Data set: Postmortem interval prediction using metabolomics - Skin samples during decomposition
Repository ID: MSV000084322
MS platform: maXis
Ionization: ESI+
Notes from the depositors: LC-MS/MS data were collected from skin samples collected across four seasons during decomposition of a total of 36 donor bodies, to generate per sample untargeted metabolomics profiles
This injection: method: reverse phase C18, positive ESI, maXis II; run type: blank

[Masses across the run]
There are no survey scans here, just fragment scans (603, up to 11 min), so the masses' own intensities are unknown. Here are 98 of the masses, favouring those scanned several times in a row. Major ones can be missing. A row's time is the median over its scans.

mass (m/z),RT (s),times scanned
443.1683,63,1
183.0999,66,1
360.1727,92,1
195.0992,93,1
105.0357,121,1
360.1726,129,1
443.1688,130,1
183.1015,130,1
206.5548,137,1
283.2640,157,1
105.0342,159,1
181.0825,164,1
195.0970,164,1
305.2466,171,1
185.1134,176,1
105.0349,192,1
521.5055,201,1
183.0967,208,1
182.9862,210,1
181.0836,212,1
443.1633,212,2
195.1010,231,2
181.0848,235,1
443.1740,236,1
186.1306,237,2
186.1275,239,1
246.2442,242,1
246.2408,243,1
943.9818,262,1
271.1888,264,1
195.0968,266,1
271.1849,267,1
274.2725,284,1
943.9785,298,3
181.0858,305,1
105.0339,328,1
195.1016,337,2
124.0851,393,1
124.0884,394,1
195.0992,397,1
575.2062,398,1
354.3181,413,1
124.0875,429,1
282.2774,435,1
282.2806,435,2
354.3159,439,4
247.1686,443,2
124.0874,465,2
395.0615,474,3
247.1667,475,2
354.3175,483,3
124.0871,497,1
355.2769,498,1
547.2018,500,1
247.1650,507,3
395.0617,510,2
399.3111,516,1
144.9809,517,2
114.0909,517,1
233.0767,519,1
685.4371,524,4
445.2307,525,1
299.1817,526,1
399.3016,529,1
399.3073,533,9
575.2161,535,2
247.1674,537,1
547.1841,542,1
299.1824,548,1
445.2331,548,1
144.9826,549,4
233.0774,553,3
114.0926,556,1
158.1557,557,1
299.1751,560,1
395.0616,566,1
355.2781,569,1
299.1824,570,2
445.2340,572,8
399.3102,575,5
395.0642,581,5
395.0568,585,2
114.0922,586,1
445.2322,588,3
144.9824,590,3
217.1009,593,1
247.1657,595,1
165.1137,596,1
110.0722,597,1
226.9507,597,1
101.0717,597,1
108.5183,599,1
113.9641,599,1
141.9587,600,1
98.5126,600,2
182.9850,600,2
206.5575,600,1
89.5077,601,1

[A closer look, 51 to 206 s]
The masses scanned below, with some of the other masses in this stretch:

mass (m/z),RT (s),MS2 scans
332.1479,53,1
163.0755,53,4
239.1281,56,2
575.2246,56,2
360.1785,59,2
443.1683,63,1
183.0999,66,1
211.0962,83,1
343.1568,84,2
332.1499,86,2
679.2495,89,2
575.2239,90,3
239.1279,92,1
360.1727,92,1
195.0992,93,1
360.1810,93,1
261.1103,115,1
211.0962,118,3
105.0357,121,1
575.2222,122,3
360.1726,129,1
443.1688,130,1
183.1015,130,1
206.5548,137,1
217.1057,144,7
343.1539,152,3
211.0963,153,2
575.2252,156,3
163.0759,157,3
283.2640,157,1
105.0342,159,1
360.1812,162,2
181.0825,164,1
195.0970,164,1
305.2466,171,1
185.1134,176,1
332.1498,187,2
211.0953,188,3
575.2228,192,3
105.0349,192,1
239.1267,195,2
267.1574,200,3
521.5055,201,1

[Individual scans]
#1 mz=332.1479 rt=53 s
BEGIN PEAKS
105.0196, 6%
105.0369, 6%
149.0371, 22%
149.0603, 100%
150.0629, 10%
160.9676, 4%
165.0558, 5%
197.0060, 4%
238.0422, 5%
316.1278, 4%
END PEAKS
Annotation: [M+NH4]+ of C18H18O5, probably Diethylene glycol dibenzoate, O=C(OCCOCCOC(=O)c1ccccc1)c1ccccc1. Confidence 0.83.
Candidates for C18H18O5 [M+NH4]+, with the chance of each: Diethylene glycol dibenzoate, O=C(OCCOCCOC(=O)c1ccccc1)c1ccccc1: 0.83; something else: 0.17
Assigned peaks: 105.0196 C3H5O4+; 149.0603 C9H9O2+ (*CCOC(=O)c1ccccc1); 165.0558 C9H9O3+ (*OCCOC(=O)c1ccccc1)

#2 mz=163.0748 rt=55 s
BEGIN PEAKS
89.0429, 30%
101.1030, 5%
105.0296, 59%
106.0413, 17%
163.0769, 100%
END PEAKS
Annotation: Ion formula probably C10H11O2+. May be an in-source fragment.

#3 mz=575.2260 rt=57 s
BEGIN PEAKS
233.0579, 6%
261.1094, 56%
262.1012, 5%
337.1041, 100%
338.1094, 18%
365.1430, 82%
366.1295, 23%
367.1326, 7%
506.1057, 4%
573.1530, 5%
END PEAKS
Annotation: Likely formula C31H36O9 ([M+Na]+, ion C31H36NaO9+). A better scan would help confirm this. Confidence 0.74.

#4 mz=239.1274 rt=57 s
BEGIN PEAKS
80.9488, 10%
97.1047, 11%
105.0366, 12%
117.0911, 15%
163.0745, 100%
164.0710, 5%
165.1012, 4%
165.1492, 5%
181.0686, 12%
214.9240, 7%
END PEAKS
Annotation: Likely formula C13H18O4 ([M+H]+, ion C13H19O4+). A better scan would help confirm this. Confidence 0.93.
Assigned peaks: 117.0911 C6H13O2+; 163.0745 C10H11O2+

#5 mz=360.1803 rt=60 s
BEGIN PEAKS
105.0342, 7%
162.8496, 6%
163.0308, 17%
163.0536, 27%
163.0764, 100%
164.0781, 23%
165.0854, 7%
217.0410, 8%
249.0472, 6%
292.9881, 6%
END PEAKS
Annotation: [M+NH4]+ of C20H22O5; a weak lead is Di(propylene glycol) dibenzoate, CC(COCC(C)OC(=O)c1ccccc1)OC(=O)c1ccccc1 or something close to it. A better scan would help confirm this. Confidence 0.60.
Candidates for C20H22O5 [M+NH4]+, with the chance of each: Di(propylene glycol) dibenzoate, CC(COCC(C)OC(=O)c1ccccc1)OC(=O)c1ccccc1: 0.26; 2-(2-benzoyloxypropoxy)propyl benzoate, CC(COC(=O)c1ccccc1)OCC(C)OC(=O)c1ccccc1: 0.09; 2-(1-benzoyloxypropan-2-yloxy)propyl benzoate, CC(COC(=O)c1ccccc1)OC(C)COC(=O)c1ccccc1: 0.08; 3-(3-benzoyloxypropoxy)propyl benzoate, O=C(OCCCOCCCOC(=O)c1ccccc1)c1ccccc1: 0.06; something else: 0.51
Assigned peaks: 105.0342 C7H5O+; 163.0536 C13H7+; 163.0764 C10H11O2+

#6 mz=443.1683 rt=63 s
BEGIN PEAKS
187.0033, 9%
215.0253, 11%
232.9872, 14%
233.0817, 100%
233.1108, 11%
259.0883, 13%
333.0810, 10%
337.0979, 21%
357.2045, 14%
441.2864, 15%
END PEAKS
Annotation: Composition C22H28NaO8+; not identified further. A better scan would help confirm this. Confidence 0.93.
Assigned peaks: 233.0817 C13H13O4+

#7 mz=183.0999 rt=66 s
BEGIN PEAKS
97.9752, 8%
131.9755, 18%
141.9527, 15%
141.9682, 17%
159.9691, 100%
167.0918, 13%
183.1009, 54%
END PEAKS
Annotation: Reads as inorganic or metal-containing ion. A better scan would help confirm this. Confidence 0.78.

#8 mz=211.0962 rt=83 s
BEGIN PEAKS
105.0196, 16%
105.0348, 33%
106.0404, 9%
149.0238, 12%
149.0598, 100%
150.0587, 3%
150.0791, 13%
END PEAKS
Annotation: [M+H]+ of C11H14O4, probably 2-(2-Hydroxyethoxy)ethyl benzoate, O=C(OCCOCCO)c1ccccc1. Confidence 0.74. Likely class: Benzene and substituted derivatives.
Candidates for C11H14O4 [M+H]+, with the chance of each: 2-(2-Hydroxyethoxy)ethyl benzoate, O=C(OCCOCCO)c1ccccc1: 0.74; something else: 0.26
Assigned peaks: 105.0196 C3H5O4+; 105.0348 C7H5O+ benzoyl; 149.0238 C8H5O3+; 149.0598 C9H9O2+ (*CCOC(=O)c1ccccc1)

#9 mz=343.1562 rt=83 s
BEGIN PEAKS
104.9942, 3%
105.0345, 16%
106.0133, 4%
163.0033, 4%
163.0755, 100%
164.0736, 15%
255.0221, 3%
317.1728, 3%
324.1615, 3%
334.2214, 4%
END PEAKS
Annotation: Tentatively Di(propylene glycol) dibenzoate, CC(COCC(C)OC(=O)c1ccccc1)OC(=O)c1ccccc1 (C20H22O5, [M+H]+). A better scan would help confirm this. Confidence 0.57.
Candidates for C20H22O5 [M+H]+, with the chance of each: Di(propylene glycol) dibenzoate, CC(COCC(C)OC(=O)c1ccccc1)OC(=O)c1ccccc1: 0.57; 2-(2-benzoyloxypropoxy)propyl benzoate, CC(COC(=O)c1ccccc1)OCC(C)OC(=O)c1ccccc1: 0.10; 3-(3-benzoyloxypropoxy)propyl benzoate, O=C(OCCCOCCCOC(=O)c1ccccc1)c1ccccc1: 0.09; 2-(1-benzoyloxypropan-2-yloxy)propyl benzoate, CC(COC(=O)c1ccccc1)OC(C)COC(=O)c1ccccc1: 0.08; something else: 0.16
Assigned peaks: 105.0345 C7H5O+; 163.0755 C10H11O2+

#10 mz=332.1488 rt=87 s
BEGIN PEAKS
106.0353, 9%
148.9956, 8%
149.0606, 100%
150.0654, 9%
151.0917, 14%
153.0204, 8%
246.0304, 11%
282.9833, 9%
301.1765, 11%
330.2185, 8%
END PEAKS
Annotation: Composition C18H22NO5+; not identified further. A better scan would help confirm this. Confidence 0.96.
Assigned peaks: 149.0606 C9H9O2+

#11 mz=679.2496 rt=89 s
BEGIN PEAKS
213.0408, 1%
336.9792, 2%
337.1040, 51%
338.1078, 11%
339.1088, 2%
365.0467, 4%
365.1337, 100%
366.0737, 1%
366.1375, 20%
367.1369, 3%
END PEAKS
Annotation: Ion formula probably C35H35N8O5S+. A better scan would help confirm this. Confidence 0.65.
Candidates for C35H34N8O5S [M+H]+, with the chance of each: [C-]#[N+]C(=Cc1cc2c(s1)-c1ccc(N(C)CCOC(=O)NCc3ccc(COc4nc(N)nc5nc[nH]c45)cc3)cc1C2(C)C)C(=O)OC: 0.16; COC(=O)C(C#N)=Cc1cc2c(s1)-c1ccc(N(C)CCOC(=O)NCc3ccc(COc4nc(N)nc5nc[nH]c45)cc3)cc1C2(C)C: 0.07; something else: 0.77

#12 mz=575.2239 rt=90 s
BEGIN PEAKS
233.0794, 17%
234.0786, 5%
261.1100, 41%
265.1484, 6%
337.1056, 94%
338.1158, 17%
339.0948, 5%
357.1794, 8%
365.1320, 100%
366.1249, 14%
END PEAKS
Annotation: Likely formula C31H36O9 ([M+Na]+, ion C31H36NaO9+). A better scan would help confirm this. Confidence 0.74.
Assigned peaks: 357.1794 C23H26NaO2+

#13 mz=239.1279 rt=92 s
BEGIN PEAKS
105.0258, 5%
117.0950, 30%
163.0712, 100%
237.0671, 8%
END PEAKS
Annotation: Ion formula probably C13H19O4+. A better scan would help confirm this. Some main peaks are unassigned, so the spectrum may be mixed.

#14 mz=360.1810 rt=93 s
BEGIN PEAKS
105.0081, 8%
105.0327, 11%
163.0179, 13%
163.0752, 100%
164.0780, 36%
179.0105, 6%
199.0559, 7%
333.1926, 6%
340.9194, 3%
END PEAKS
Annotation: [M+NH4]+ of C20H22O5; a weak lead is Di(propylene glycol) dibenzoate, CC(COCC(C)OC(=O)c1ccccc1)OC(=O)c1ccccc1 or something close to it. A better scan would help confirm this. Confidence 0.60.
Candidates for C20H22O5 [M+NH4]+, with the chance of each: Di(propylene glycol) dibenzoate, CC(COCC(C)OC(=O)c1ccccc1)OC(=O)c1ccccc1: 0.26; 2-(2-benzoyloxypropoxy)propyl benzoate, CC(COC(=O)c1ccccc1)OCC(C)OC(=O)c1ccccc1: 0.09; 2-(1-benzoyloxypropan-2-yloxy)propyl benzoate, CC(COC(=O)c1ccccc1)OC(C)COC(=O)c1ccccc1: 0.08; 3-(3-benzoyloxypropoxy)propyl benzoate, O=C(OCCCOCCCOC(=O)c1ccccc1)c1ccccc1: 0.06; something else: 0.51
Assigned peaks: 105.0327 C7H5O+; 163.0752 C10H11O2+

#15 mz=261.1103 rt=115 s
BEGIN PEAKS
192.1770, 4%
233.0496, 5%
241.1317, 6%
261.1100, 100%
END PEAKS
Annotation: Ion formula probably C13H18NaO4+. This ion alone may not settle the call.

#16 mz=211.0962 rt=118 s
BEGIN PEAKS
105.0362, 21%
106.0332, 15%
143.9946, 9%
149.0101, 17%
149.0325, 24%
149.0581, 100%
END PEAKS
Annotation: [M+H]+ of C11H14O4, probably 2-(2-Hydroxyethoxy)ethyl benzoate, O=C(OCCOCCO)c1ccccc1. A better scan would help confirm this. Confidence 0.77.
Candidates for C11H14O4 [M+H]+, with the chance of each: 2-(2-Hydroxyethoxy)ethyl benzoate, O=C(OCCOCCO)c1ccccc1: 0.77; something else: 0.23
Assigned peaks: 149.0581 C9H9O2+ (*CCOC(=O)c1ccccc1)

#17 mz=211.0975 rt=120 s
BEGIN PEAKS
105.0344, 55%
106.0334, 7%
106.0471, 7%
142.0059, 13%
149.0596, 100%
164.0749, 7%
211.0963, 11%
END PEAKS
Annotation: [M+H]+ of C11H14O4, probably 2-(2-Hydroxyethoxy)ethyl benzoate, O=C(OCCOCCO)c1ccccc1. Confidence 0.74. Likely class: Benzene and substituted derivatives.
Candidates for C11H14O4 [M+H]+, with the chance of each: 2-(2-Hydroxyethoxy)ethyl benzoate, O=C(OCCOCCO)c1ccccc1: 0.74; something else: 0.26
Assigned peaks: 105.0344 C7H5O+ benzoyl; 149.0596 C9H9O2+ (*CCOC(=O)c1ccccc1); 211.0963 C11H15O4+ (precursor)

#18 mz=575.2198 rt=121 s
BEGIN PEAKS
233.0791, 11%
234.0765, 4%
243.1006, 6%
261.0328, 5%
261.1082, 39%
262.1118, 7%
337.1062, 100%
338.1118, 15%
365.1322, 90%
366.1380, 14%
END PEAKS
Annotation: Likely formula C31H36O9 ([M+Na]+, ion C31H36NaO9+). Confidence 0.77.
Assigned peaks: 261.1082 C13H18NaO4+; 365.1322 C20H22NaO5+

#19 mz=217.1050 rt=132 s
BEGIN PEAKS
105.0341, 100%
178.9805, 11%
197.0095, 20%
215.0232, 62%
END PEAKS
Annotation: Ion formula probably C10H17O5+. This ion alone may not settle the call. Confidence 0.65.
Assigned peaks: 105.0341 C7H5O+

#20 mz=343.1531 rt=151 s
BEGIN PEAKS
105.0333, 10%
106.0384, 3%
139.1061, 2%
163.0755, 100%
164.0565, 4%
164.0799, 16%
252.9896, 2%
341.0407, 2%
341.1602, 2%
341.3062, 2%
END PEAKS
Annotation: [M+H]+ of C20H22O5; a weak lead is Di(propylene glycol) dibenzoate, CC(COCC(C)OC(=O)c1ccccc1)OC(=O)c1ccccc1 or something close to it. A better scan would help confirm this. Confidence 0.69.
Candidates for C20H22O5 [M+H]+, with the chance of each: Di(propylene glycol) dibenzoate, CC(COCC(C)OC(=O)c1ccccc1)OC(=O)c1ccccc1: 0.40; 2-(2-benzoyloxypropoxy)propyl benzoate, CC(COC(=O)c1ccccc1)OCC(C)OC(=O)c1ccccc1: 0.08; 3-(3-benzoyloxypropoxy)propyl benzoate, O=C(OCCCOCCCOC(=O)c1ccccc1)c1ccccc1: 0.06; something else: 0.46
Assigned peaks: 105.0333 C7H5O+; 163.0755 C10H11O2+

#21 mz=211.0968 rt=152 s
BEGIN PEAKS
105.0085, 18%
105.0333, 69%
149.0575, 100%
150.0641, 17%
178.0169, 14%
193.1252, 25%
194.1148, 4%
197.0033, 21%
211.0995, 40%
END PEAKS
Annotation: Composition C11H15O4+; not identified further. A better scan would help confirm this. Some main peaks are unassigned, so the spectrum may be mixed.

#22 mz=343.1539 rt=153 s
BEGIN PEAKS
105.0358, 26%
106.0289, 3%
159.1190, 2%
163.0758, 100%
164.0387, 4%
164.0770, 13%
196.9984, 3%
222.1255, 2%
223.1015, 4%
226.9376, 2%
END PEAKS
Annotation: Tentatively Di(propylene glycol) dibenzoate, CC(COCC(C)OC(=O)c1ccccc1)OC(=O)c1ccccc1 (C20H22O5, [M+H]+). A better scan would help confirm this. Confidence 0.59.
Candidates for C20H22O5 [M+H]+, with the chance of each: Di(propylene glycol) dibenzoate, CC(COCC(C)OC(=O)c1ccccc1)OC(=O)c1ccccc1: 0.59; 2-(2-benzoyloxypropoxy)propyl benzoate, CC(COC(=O)c1ccccc1)OCC(C)OC(=O)c1ccccc1: 0.08; 3-(3-benzoyloxypropoxy)propyl benzoate, O=C(OCCCOCCCOC(=O)c1ccccc1)c1ccccc1: 0.06; something else: 0.27
Assigned peaks: 163.0758 C10H11O2+

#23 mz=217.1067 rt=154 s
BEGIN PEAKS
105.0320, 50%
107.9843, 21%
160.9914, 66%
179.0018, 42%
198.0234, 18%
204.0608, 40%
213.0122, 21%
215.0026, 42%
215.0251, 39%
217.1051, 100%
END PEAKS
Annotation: Ion formula probably C10H17O5+. This ion alone may not settle the call. Some main peaks are unassigned, so the spectrum may be mixed.

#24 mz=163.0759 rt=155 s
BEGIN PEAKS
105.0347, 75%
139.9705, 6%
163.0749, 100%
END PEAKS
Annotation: Composition C10H11O2+; not identified further. A better scan would help confirm this. Confidence 0.96.
Candidates, with the chance of each: Allyl benzoate, C=CCOC(=O)c1ccccc1 as [M+H]+: 0.34; Benzoylacetone, CC(=O)CC(=O)c1ccccc1 as [M+H]+: 0.10; 3-hydroxypropyl benzoate, O=C(OCCCO)c1ccccc1 as [M+H-H2O]+: 0.05; something else: 0.51
Assigned peaks: 105.0347 C7H5O+; 163.0749 C10H11O2+ (precursor)

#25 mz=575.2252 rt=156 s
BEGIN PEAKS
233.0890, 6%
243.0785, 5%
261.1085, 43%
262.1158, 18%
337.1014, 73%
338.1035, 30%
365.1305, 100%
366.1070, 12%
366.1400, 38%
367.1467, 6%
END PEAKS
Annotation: Likely formula C31H36O9 ([M+Na]+, ion C31H36NaO9+). Confidence 0.77.
Assigned peaks: 261.1085 C13H18NaO4+; 337.1014 C18H18NaO5+

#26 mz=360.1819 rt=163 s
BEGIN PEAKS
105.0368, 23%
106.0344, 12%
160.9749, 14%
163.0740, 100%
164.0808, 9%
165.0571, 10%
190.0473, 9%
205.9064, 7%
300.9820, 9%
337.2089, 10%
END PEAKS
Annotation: Ion formula probably C20H26NO5+. Confidence 0.63.
Candidates for C20H22O5 [M+NH4]+, with the chance of each: Di(propylene glycol) dibenzoate, CC(COCC(C)OC(=O)c1ccccc1)OC(=O)c1ccccc1: 0.29; 2-(2-benzoyloxypropoxy)propyl benzoate, CC(COC(=O)c1ccccc1)OCC(C)OC(=O)c1ccccc1: 0.19; 2-(1-benzoyloxypropan-2-yloxy)propyl benzoate, CC(COC(=O)c1ccccc1)OC(C)COC(=O)c1ccccc1: 0.06; 3-(3-benzoyloxypropoxy)propyl benzoate, O=C(OCCCOCCCOC(=O)c1ccccc1)c1ccccc1: 0.04; something else: 0.42
Assigned peaks: 163.0740 C10H11O2+

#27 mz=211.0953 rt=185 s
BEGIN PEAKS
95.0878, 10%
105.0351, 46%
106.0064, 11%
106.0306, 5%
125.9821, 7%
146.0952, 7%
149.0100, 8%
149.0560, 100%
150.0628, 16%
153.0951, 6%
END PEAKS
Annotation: Composition C11H15O4+; not identified further. A better scan would help confirm this. Some main peaks are unassigned, so the spectrum may be mixed.

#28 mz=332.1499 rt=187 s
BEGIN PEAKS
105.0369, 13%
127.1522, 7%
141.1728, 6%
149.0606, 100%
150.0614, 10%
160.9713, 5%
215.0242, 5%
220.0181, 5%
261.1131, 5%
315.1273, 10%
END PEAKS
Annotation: Composition C18H22NO5+; not identified further. A better scan would help confirm this. Confidence 0.96.
Assigned peaks: 149.0606 C9H9O2+; 261.1131 C15H17O4+

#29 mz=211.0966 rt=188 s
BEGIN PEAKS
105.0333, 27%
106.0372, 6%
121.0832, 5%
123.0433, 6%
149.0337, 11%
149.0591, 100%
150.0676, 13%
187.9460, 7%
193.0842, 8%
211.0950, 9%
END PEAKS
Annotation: [M+H]+ of C11H14O4, probably 2-(2-Hydroxyethoxy)ethyl benzoate, O=C(OCCOCCO)c1ccccc1. Confidence 0.74.
Candidates for C11H14O4 [M+H]+, with the chance of each: 2-(2-Hydroxyethoxy)ethyl benzoate, O=C(OCCOCCO)c1ccccc1: 0.74; something else: 0.26
Assigned peaks: 105.0333 C7H5O+ benzoyl; 123.0433 C7H7O2+ (*OC(=O)c1ccccc1); 149.0591 C9H9O2+ (*CCOC(=O)c1ccccc1); 193.0842 C11H13O3+; 211.0950 C11H15O4+ (precursor)

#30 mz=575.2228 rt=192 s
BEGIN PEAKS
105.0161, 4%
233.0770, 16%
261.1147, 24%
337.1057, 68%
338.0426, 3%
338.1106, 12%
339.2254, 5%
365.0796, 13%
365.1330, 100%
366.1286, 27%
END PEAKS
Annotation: Likely formula C31H36O9 ([M+Na]+, ion C31H36NaO9+). Confidence 0.75.
Assigned peaks: 233.0770 C11H14NaO4+; 261.1147 C15H17O4+; 365.1330 C20H22NaO5+

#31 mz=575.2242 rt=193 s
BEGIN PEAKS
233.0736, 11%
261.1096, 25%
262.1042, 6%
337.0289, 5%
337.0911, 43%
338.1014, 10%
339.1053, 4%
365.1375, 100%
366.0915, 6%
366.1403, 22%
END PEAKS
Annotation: Likely formula C31H36O9 ([M+Na]+, ion C31H36NaO9+). A better scan would help confirm this. Confidence 0.74.
Assigned peaks: 337.0289 C16H10NaO7+

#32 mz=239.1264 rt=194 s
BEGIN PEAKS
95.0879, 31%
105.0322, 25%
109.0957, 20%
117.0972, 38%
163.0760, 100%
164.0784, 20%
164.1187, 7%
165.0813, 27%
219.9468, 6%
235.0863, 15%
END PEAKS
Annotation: Composition C13H19O4+; not identified further. A better scan would help confirm this.

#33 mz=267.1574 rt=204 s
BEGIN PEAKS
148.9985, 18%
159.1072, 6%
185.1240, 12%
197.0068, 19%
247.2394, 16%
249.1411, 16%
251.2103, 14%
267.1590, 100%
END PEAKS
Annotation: Ion formula probably C15H23O4+. A better scan would help confirm this.

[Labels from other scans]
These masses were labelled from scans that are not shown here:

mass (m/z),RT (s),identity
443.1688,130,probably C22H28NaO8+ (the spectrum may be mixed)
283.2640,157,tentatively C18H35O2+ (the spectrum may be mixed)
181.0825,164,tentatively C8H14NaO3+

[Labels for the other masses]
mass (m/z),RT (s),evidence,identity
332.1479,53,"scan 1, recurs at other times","likely Diethylene glycol dibenzoate, C18H18O5 [M+NH4]+, usually a lab contaminant (perhaps background, or a peak's tail)"
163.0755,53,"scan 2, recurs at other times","tentatively C10H11O2+ (perhaps background, or a peak's tail)"
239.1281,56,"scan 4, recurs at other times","probably C13H18O4 [M+H]+ (perhaps background, or a peak's tail)"
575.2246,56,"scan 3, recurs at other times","probably C31H36O9 [M+Na]+ (perhaps background, or a peak's tail)"
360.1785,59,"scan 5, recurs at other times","tentatively Di(propylene glycol) dibenzoate or an isomer, C20H22O5 [M+NH4]+, usually a lab contaminant (perhaps background, or a peak's tail)"
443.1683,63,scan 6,probably C22H28NaO8+
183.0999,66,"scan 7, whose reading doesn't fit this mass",no label
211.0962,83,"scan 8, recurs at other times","likely 2-(2-Hydroxyethoxy)ethyl benzoate, C11H14O4 [M+H]+, usually a lab contaminant (perhaps background, or a peak's tail)"
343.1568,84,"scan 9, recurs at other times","tentatively Di(propylene glycol) dibenzoate, C20H22O5 [M+H]+, usually a lab contaminant (perhaps background, or a peak's tail)"
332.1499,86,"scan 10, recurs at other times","probably C18H22NO5+ (perhaps background, or a peak's tail)"
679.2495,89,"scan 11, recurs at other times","tentatively C35H35N8O5S+ (perhaps background, or a peak's tail)"
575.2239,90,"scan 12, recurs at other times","probably C31H36O9 [M+Na]+ (perhaps background, or a peak's tail)"
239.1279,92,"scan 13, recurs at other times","tentatively C13H19O4+ (the spectrum may be mixed) (perhaps background, or a peak's tail)"
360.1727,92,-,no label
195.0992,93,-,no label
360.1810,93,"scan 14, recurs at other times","tentatively Di(propylene glycol) dibenzoate or an isomer, C20H22O5 [M+NH4]+, usually a lab contaminant (perhaps background, or a peak's tail)"
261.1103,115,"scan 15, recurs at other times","tentatively C13H18NaO4+ (perhaps background, or a peak's tail)"
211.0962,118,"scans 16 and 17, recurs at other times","likely 2-(2-Hydroxyethoxy)ethyl benzoate, C11H14O4 [M+H]+, usually a lab contaminant (perhaps background, or a peak's tail)"
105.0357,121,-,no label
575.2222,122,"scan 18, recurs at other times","probably C31H36O9 [M+Na]+ (perhaps background, or a peak's tail)"
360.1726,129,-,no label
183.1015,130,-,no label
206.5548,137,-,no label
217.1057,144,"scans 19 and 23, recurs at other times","tentatively C10H17O5+ (perhaps background, or a peak's tail)"
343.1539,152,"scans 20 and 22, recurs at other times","tentatively Di(propylene glycol) dibenzoate or an isomer, C20H22O5 [M+H]+, usually a lab contaminant (perhaps background, or a peak's tail)"
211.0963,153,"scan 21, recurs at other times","probably C11H15O4+ (the spectrum may be mixed) (perhaps background, or a peak's tail)"
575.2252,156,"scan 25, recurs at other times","probably C31H36O9 [M+Na]+ (perhaps background, or a peak's tail)"
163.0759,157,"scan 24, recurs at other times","probably C10H11O2+ (perhaps background, or a peak's tail)"
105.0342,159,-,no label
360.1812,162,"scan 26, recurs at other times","tentatively C20H26NO5+ (perhaps background, or a peak's tail)"
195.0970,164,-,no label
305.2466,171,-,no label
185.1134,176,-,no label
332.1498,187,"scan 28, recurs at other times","probably C18H22NO5+ (perhaps background, or a peak's tail)"
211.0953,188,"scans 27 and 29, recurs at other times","likely 2-(2-Hydroxyethoxy)ethyl benzoate, C11H14O4 [M+H]+, usually a lab contaminant (perhaps background, or a peak's tail)"
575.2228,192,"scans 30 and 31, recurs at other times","probably C31H36O9 [M+Na]+ (perhaps background, or a peak's tail)"
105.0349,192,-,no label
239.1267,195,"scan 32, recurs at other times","probably C13H19O4+ (perhaps background, or a peak's tail)"
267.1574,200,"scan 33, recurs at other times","tentatively C15H23O4+ (perhaps background, or a peak's tail)"
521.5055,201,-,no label